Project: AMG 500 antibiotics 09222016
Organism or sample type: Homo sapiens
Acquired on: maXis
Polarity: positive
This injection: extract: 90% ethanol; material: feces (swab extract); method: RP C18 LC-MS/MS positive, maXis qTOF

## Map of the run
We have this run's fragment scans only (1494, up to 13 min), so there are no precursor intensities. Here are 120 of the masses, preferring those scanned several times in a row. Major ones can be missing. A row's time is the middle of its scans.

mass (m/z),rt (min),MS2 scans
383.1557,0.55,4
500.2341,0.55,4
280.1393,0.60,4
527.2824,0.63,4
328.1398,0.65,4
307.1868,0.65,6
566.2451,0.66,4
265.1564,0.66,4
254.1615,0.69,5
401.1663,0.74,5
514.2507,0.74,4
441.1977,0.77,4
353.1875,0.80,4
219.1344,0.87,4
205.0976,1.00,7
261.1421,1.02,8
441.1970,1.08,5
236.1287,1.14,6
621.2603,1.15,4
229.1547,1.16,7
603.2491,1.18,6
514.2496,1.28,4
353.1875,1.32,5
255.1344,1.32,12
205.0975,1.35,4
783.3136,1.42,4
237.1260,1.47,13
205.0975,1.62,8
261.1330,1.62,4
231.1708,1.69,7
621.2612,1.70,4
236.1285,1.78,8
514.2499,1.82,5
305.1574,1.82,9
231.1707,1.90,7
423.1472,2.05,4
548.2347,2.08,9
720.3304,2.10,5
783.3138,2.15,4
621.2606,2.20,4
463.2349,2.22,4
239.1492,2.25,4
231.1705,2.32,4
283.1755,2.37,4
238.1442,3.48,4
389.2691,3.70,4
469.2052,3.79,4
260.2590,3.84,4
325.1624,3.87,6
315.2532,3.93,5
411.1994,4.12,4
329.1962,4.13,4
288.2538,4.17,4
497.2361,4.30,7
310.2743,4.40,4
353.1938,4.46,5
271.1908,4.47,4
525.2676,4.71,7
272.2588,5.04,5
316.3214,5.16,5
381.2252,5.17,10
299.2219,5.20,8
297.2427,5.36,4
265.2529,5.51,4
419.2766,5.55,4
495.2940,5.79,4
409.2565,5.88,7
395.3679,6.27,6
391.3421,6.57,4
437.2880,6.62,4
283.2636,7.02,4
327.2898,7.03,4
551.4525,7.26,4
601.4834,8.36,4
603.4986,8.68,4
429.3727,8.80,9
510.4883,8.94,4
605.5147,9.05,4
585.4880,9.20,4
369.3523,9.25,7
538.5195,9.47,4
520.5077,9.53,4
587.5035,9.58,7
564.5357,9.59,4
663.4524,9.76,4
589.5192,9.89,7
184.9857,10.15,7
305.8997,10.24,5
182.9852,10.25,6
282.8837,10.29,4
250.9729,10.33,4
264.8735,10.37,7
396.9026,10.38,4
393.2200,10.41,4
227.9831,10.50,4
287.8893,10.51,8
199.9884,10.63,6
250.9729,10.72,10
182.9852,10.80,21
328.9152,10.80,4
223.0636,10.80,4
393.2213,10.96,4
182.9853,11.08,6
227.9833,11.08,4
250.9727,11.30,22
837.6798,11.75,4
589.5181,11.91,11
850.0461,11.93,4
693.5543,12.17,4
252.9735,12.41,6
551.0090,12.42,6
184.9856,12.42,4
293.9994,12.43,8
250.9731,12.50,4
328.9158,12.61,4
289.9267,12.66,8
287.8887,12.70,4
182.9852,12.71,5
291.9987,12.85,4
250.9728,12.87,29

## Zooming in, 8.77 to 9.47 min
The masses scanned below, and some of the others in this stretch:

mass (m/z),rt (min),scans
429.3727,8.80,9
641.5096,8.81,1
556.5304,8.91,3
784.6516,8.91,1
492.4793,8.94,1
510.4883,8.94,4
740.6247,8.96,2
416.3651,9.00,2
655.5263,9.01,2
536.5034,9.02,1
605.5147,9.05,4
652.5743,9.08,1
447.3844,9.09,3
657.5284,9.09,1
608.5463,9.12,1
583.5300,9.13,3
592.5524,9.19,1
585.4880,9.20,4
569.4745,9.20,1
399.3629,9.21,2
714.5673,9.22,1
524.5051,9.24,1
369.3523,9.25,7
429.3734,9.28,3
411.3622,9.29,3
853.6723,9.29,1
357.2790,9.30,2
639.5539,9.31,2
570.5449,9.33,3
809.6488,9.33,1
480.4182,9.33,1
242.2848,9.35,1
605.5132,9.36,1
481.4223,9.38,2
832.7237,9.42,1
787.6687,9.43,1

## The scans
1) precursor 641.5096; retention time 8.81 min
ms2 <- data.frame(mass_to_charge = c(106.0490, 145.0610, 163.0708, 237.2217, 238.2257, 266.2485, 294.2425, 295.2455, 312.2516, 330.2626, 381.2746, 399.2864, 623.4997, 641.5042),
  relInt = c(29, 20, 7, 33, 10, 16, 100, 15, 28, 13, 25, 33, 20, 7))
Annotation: Likely formula C36H68N2O7 ([M+H]+, ion C36H69N2O7+). Estimated probability 0.99.
Peak formulas, by exact mass:
m/z 641.5042 C36H69N2O7+ (precursor)
m/z 623.4997 C36H67N2O6+
m/z 381.2746 C21H37N2O4+
m/z 330.2626 C18H36NO4+
m/z 312.2516 C18H34NO3+
m/z 294.2425 C18H32NO2+
m/z 163.0708 C5H11N2O4+
m/z 145.0610 C5H9N2O3+
m/z 106.0490 C3H8NO3+
Possible structures for C36H68N2O7 [M+H]+ (probability):
14% Topostin D (D640), CCCCCCCCCCCCCC(CC(=O)NCC(=O)NC(CO)C(=O)O)OC(=O)CCCCCCCCCCCC(C)C
14% CC(C)CCCCCCCCCCCC(=O)OC(CCCCCCCCCCC(C)C)CC(=O)NCC(=O)NC(CO)C(=O)O
4% NAGlySer 15:0/16:0, CCCCCCCCCCCCCCC(=O)OC(CCCCCCCC)CCCCCCC(=O)NCC(=O)NC(CO)C(=O)O
68% other

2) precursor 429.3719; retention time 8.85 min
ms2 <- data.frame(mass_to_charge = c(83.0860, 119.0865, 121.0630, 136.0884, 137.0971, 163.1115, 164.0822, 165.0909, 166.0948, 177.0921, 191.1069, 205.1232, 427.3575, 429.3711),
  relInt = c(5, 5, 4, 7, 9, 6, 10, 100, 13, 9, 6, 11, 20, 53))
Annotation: Best ion formula, uncertain: C29H49O2+. Estimated probability 0.55.
Peak formulas, by exact mass:
m/z 429.3711 C29H49O2+ (precursor)
m/z 191.1069 C12H15O2+
m/z 165.0909 C10H13O2+
m/z 164.0822 C10H12O2+•
m/z 163.1115 C11H15O+
m/z 83.0860 C6H11+

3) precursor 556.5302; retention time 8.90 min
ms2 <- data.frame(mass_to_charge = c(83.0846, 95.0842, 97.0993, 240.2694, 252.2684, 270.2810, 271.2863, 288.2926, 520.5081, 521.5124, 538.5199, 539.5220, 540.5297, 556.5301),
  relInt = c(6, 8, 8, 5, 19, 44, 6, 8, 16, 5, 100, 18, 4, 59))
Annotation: Composition C34H70NO4+; not identified further. A better scan would help confirm this.

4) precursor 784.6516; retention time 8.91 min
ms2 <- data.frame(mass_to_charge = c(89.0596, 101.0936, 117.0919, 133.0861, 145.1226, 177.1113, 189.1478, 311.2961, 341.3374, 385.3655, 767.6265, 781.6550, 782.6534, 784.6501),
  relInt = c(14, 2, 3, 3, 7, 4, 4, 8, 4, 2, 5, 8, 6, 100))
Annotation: Best ion formula, uncertain: C42H90NO11+.

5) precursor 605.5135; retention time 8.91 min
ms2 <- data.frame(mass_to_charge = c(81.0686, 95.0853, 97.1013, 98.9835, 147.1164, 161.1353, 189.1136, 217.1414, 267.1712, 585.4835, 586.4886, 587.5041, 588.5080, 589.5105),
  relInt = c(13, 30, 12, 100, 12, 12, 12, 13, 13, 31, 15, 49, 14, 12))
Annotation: Small ions: 147.1164 C11H15+, 97.1013 C7H13+, 95.0853 C7H11+.

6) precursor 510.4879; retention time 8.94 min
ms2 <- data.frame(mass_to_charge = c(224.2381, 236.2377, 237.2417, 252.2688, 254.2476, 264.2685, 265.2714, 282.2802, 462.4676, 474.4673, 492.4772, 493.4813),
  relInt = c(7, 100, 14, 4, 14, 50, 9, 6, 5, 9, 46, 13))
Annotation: A weak lead: Cer 32:1;O2, C32H63NO3, [M+H]+. Estimated probability 0.57.
Peak formulas, by exact mass:
m/z 492.4772 C32H62NO2+
m/z 264.2685 C18H34N+
m/z 254.2476 C16H32NO+
m/z 252.2688 C17H34N+
m/z 236.2377 C16H30N+

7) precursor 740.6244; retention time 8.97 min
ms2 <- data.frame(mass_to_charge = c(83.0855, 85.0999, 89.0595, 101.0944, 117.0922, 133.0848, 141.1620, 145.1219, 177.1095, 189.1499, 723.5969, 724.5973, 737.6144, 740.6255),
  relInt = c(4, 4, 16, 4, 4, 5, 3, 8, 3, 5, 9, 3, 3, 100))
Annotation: Neutral losses: NH3 to 723.5969. Small ions: 145.1219 C8H17O2+, 89.0595 C4H9O2+, 83.0855 C6H11+.

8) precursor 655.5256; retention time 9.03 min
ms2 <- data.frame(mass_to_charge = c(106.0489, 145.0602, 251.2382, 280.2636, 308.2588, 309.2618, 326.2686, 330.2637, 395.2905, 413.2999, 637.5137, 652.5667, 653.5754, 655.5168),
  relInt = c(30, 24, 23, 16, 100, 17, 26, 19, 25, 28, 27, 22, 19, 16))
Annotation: Likely formula C37H70N2O7 ([M+H]+, ion C37H71N2O7+). Estimated probability 0.97.
Peak formulas, by exact mass:
m/z 655.5168 C37H71N2O7+ (precursor)
m/z 637.5137 C37H69N2O6+
m/z 413.2999 C22H41N2O5+
m/z 395.2905 C22H39N2O4+
m/z 330.2637 C18H36NO4+
m/z 326.2686 C19H36NO3+
m/z 280.2636 C18H34NO+
m/z 145.0602 C5H9N2O3+
m/z 106.0489 C3H8NO3+
Possible structures for C37H70N2O7 [M+H]+ (probability):
45% CC(C)CCCCCCCCCCCC(=O)OC(CCCCCCCCCCCC(C)C)CC(=O)NCC(=O)NC(CO)C(=O)O
7% NAGlySer 15:0/17:0, CCCCCCCCCCCCCCC(=O)OC(CCCCCCCC)CCCCCCCC(=O)NCC(=O)NC(CO)C(=O)O
48% other

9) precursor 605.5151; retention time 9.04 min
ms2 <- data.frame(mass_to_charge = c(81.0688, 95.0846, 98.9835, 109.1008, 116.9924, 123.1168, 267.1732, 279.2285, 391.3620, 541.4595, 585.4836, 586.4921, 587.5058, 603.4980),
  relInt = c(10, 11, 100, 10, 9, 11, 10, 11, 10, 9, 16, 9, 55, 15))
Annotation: Best ion formula, uncertain: C38H69O5+. A better scan would help confirm this.

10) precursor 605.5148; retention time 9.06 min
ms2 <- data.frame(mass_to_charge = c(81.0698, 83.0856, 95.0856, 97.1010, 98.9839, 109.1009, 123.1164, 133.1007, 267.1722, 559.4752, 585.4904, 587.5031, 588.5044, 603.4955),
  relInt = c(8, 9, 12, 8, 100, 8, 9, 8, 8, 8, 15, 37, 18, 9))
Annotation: Best ion formula, uncertain: C38H69O5+. A better scan would help confirm this. Much of the strong signal is not assigned to this ion.

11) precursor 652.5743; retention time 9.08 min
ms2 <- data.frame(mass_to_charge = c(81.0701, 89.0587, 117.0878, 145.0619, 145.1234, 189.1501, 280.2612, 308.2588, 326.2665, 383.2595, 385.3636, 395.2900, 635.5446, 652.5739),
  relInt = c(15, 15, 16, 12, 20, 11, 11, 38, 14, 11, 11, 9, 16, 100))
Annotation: Neutral losses: NH3 to 635.5446. Small ions: 81.0701 C6H9+.

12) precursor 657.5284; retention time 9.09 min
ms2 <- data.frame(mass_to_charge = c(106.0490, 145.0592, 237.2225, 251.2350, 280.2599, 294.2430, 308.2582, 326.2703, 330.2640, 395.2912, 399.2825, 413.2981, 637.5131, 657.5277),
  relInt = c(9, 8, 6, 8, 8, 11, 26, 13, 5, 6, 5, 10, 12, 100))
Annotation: Unknown.

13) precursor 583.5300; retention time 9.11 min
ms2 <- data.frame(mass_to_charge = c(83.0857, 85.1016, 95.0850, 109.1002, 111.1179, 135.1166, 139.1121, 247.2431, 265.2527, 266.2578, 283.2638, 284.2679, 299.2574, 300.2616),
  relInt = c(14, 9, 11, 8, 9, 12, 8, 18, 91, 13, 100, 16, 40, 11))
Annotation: Likely formula C36H70O5 ([M+H]+, ion C36H71O5+). Estimated probability 0.96.
Peak formulas, by exact mass:
m/z 299.2574 C18H35O3+
m/z 265.2527 C18H33O+
m/z 139.1121 C9H15O+
m/z 135.1166 C10H15+
m/z 109.1002 C8H13+
m/z 95.0850 C7H11+
m/z 85.1016 C6H13+
m/z 83.0857 C6H11+
Possible structures for C36H70O5 [M+H]+ (probability):
13% 12-(12-hydroxyoctadecanoyloxy)octadecanoic acid, CCCCCCC(O)CCCCCCCCCCC(=O)OC(CCCCCC)CCCCCCCCCCC(=O)O
6% 12-(7-hydroxyoctadecanoyloxy)octadecanoic acid, CCCCCCCCCCCC(O)CCCCCC(=O)OC(CCCCCC)CCCCCCCCCCC(=O)O
81% other

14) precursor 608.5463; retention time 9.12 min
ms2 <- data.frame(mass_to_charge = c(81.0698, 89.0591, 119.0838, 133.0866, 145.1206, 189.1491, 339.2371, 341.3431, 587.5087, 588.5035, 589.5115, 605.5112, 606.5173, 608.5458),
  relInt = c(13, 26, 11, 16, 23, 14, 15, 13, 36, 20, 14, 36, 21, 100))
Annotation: Small ions: 89.0591 C4H9O2+, 81.0698 C6H9+.

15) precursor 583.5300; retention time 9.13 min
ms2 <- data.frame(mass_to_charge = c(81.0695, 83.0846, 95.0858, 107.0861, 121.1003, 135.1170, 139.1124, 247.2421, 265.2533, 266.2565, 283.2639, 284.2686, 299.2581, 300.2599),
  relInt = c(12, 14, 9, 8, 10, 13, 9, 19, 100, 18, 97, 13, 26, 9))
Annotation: Likely formula C36H70O5 ([M+H]+, ion C36H71O5+).

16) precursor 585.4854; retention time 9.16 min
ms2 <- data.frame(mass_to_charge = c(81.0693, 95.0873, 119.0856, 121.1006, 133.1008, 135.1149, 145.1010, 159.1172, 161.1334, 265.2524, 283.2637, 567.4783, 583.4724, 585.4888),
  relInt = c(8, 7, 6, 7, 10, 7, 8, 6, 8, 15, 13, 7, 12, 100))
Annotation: Small ions: 145.1010 C11H13+, 133.1008 C10H13+, 121.1006 C9H13+, 119.0856 C9H11+, 81.0693 C6H9+.

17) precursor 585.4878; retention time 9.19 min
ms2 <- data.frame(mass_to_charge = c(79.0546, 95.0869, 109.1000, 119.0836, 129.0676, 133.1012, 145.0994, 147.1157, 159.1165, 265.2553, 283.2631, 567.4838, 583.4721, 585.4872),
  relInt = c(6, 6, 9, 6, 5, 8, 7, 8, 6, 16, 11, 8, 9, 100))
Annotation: Best ion formula, uncertain: C38H65O4+.

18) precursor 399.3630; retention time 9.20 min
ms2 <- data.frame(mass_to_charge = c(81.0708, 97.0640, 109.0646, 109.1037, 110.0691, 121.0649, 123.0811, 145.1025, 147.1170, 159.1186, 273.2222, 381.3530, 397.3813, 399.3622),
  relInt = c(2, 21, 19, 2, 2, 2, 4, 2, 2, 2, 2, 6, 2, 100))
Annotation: Composition C28H47O+; not identified further. A better scan would help confirm this. Estimated probability 0.97.
Peak formulas, by exact mass:
m/z 399.3622 C28H47O+ (precursor)
m/z 147.1170 C11H15+
m/z 123.0811 C8H11O+
m/z 121.0649 C8H9O+
m/z 109.0646 C7H9O+
m/z 97.0640 C6H9O+
Possible structures for C28H46O [M+H]+ (probability):
19% CCC(C)CCCC(C)C1CCC2C3CCC4=CC(=O)CCC4(C)C3CCC12C
9% campest-4-en-3-one, CC(C)C(C)CCC(C)C1CCC2C3CCC4=CC(=O)CCC4(C)C3CCC12C
5% CC(C)CCCC(C)C1CCC2C3C(C)CC4=CC(=O)CCC4(C)C3CCC12C
4% CCC(CCCC(C)C)C1CCC2C3CCC4=CC(=O)CCC4(C)C3CCC12C
3% CCC(CCCC1CCC2C3CCC4=CC(=O)CCC4(C)C3CCC12C)C(C)C
60% other

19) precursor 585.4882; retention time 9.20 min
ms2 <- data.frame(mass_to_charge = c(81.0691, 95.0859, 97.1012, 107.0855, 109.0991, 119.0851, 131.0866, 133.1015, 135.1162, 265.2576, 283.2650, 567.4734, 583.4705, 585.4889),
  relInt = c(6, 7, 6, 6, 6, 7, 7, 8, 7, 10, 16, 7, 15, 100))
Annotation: Best ion formula, uncertain: C38H65O4+.

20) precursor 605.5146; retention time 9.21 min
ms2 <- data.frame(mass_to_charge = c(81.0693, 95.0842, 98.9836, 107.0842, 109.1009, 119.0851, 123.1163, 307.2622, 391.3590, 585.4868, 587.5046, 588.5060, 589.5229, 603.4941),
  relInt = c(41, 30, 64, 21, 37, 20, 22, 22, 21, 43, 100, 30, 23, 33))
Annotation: Best ion formula, uncertain: C38H69O5+.

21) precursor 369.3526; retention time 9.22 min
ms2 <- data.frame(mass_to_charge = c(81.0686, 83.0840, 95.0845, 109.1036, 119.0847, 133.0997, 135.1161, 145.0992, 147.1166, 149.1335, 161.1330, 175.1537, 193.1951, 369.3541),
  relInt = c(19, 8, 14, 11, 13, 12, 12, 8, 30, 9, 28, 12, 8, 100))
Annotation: Small ions: 147.1166 C11H15+, 135.1161 C10H15+.

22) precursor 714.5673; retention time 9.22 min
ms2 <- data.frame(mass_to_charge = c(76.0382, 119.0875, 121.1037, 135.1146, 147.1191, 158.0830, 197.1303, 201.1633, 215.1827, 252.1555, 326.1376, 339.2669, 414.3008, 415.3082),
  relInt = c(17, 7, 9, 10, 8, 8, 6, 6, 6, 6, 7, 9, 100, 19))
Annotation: Likely formula C44H72O6 ([M+NH4]+, ion C44H76NO6+).

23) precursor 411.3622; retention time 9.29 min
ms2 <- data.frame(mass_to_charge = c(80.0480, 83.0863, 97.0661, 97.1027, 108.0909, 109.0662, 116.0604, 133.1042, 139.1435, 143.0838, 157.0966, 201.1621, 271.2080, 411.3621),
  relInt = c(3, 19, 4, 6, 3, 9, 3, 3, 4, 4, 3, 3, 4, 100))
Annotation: Best ion formula, uncertain: C29H47O+. A better scan would help confirm this.

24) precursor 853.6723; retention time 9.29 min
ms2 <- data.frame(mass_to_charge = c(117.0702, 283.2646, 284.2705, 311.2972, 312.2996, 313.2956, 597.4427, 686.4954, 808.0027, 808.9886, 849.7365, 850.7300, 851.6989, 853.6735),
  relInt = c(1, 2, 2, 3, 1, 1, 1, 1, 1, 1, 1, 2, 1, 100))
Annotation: Best ion formula, uncertain: C48H94NaO10+. Another ion of the same compound would help confirm this.

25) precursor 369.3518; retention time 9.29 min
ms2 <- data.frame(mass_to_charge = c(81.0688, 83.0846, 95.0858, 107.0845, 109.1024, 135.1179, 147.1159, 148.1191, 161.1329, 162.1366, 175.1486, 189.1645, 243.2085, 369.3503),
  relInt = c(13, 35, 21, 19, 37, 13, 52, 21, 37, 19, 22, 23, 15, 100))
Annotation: Composition C27H45+; not identified further. Possibly formed in the source.

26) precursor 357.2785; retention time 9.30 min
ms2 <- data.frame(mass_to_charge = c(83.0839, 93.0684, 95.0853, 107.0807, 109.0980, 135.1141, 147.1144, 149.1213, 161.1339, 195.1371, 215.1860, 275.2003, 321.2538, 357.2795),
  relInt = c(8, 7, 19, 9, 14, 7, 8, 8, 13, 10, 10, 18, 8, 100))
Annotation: Best ion formula, uncertain: C24H37O2+.

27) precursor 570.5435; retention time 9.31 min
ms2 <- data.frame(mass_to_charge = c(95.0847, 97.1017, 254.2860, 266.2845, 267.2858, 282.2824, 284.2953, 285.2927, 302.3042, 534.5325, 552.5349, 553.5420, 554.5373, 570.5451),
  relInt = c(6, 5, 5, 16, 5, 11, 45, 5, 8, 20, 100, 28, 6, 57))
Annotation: A weak lead: Cer 35:0;O3, C35H71NO4, [M+H]+. Estimated probability 0.51.
Peak formulas, by exact mass:
m/z 570.5451 C35H72NO4+ (precursor)
m/z 552.5349 C35H70NO3+
m/z 302.3042 C18H40NO2+
m/z 266.2845 C18H36N+
m/z 97.1017 C7H13+
m/z 95.0847 C7H11+

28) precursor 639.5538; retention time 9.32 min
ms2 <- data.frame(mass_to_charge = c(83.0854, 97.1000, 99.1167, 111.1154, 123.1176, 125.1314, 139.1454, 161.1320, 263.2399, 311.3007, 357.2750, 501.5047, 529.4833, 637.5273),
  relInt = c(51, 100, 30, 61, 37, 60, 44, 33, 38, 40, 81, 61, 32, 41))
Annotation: Small ions: 161.1320 C12H17+, 99.1167 C7H15+, 83.0854 C6H11+.

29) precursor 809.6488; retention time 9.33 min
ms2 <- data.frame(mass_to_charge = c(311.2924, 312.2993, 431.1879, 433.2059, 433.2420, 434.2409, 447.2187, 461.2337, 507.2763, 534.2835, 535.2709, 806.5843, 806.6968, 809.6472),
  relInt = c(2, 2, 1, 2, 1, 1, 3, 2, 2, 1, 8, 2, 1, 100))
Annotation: Best ion formula, uncertain: C46H90NaO9+. Another ion of the same compound would help confirm this.

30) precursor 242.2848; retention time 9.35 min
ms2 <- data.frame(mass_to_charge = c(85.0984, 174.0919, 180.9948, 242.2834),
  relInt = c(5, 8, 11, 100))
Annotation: Best ion formula, uncertain: C16H36N+. A better scan would help confirm this.

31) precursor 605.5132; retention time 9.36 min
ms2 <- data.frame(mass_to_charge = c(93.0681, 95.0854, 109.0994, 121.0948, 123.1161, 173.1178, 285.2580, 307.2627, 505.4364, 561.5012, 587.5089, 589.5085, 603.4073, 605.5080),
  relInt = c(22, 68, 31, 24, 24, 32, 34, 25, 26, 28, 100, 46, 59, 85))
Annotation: Small ions: 123.1161 C9H15+, 95.0854 C7H11+.

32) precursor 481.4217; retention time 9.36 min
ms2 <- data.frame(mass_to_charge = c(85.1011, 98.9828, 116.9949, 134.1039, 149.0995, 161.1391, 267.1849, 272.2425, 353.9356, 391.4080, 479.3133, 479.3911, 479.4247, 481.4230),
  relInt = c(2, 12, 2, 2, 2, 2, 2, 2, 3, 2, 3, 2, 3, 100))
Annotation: Small ions: 161.1391 C6H17N4O+, 85.1011 C6H13+.

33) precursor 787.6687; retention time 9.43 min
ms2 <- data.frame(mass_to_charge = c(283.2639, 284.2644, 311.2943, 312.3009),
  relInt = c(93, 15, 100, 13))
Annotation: Tentatively CCCCCCCCCCCCCCCCCC(=O)OCCOCCOCCOCCOCCOCCOC(=O)CCCCCCCCCCCCCCC or a related isomer (C46H90O9, [M+H]+). Estimated probability 0.65.
Peak formulas, by exact mass:
m/z 311.2943 C20H39O2+

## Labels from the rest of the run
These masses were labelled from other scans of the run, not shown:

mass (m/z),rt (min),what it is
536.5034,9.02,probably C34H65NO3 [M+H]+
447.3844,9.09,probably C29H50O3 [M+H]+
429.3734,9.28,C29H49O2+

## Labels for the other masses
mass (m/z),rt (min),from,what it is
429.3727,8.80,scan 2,tentatively C29H49O2+
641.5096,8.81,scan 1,probably C36H68N2O7 [M+H]+
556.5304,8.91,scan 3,probably C34H70NO4+
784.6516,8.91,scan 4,tentatively C42H90NO11+
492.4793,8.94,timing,probably [M+H-H2O]+ of the molecule that gives 510.4883 (tentatively Cer 32:1;O2)
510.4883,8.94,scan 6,"tentatively Cer 32:1;O2, C32H63NO3 [M+H]+"
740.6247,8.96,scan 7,unassigned
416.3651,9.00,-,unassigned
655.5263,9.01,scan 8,probably C37H70N2O7 [M+H]+
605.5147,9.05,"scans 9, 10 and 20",tentatively C38H69O5+
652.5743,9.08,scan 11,unassigned
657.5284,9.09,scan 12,unassigned
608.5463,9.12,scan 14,unassigned
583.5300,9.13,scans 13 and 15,probably C36H70O5 [M+H]+
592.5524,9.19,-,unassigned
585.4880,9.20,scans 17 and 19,tentatively C38H65O4+
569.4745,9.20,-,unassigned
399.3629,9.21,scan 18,probably C28H47O+
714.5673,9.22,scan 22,probably C44H72O6 [M+NH4]+
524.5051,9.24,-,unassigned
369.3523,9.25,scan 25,probably C27H45+
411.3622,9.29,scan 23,tentatively C29H47O+
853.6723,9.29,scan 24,tentatively C48H94NaO10+
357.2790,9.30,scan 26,tentatively C24H37O2+
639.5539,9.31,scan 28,unassigned
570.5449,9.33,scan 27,"tentatively Cer 35:0;O3, C35H71NO4 [M+H]+"
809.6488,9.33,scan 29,tentatively C46H90NaO9+
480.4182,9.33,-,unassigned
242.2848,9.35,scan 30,tentatively C16H36N+
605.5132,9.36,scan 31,unassigned
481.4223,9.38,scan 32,unassigned
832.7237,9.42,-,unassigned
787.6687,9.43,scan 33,"tentatively CCCCCCCCCCCCCCCCCC(=O)OCCOCCOCCOCCOCCOCCOC(=O)CCCCCCCCCCCCCCC or an isomer, C46H90O9 [M+H]+, usually a lab contaminant"

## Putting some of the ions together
- At 8.94 min, 2 masses probably come from one molecule, tentatively Cer 32:1;O2 (C32H63NO3): 510.4883 [M+H]+ and 492.4793 [M+H-H2O]+.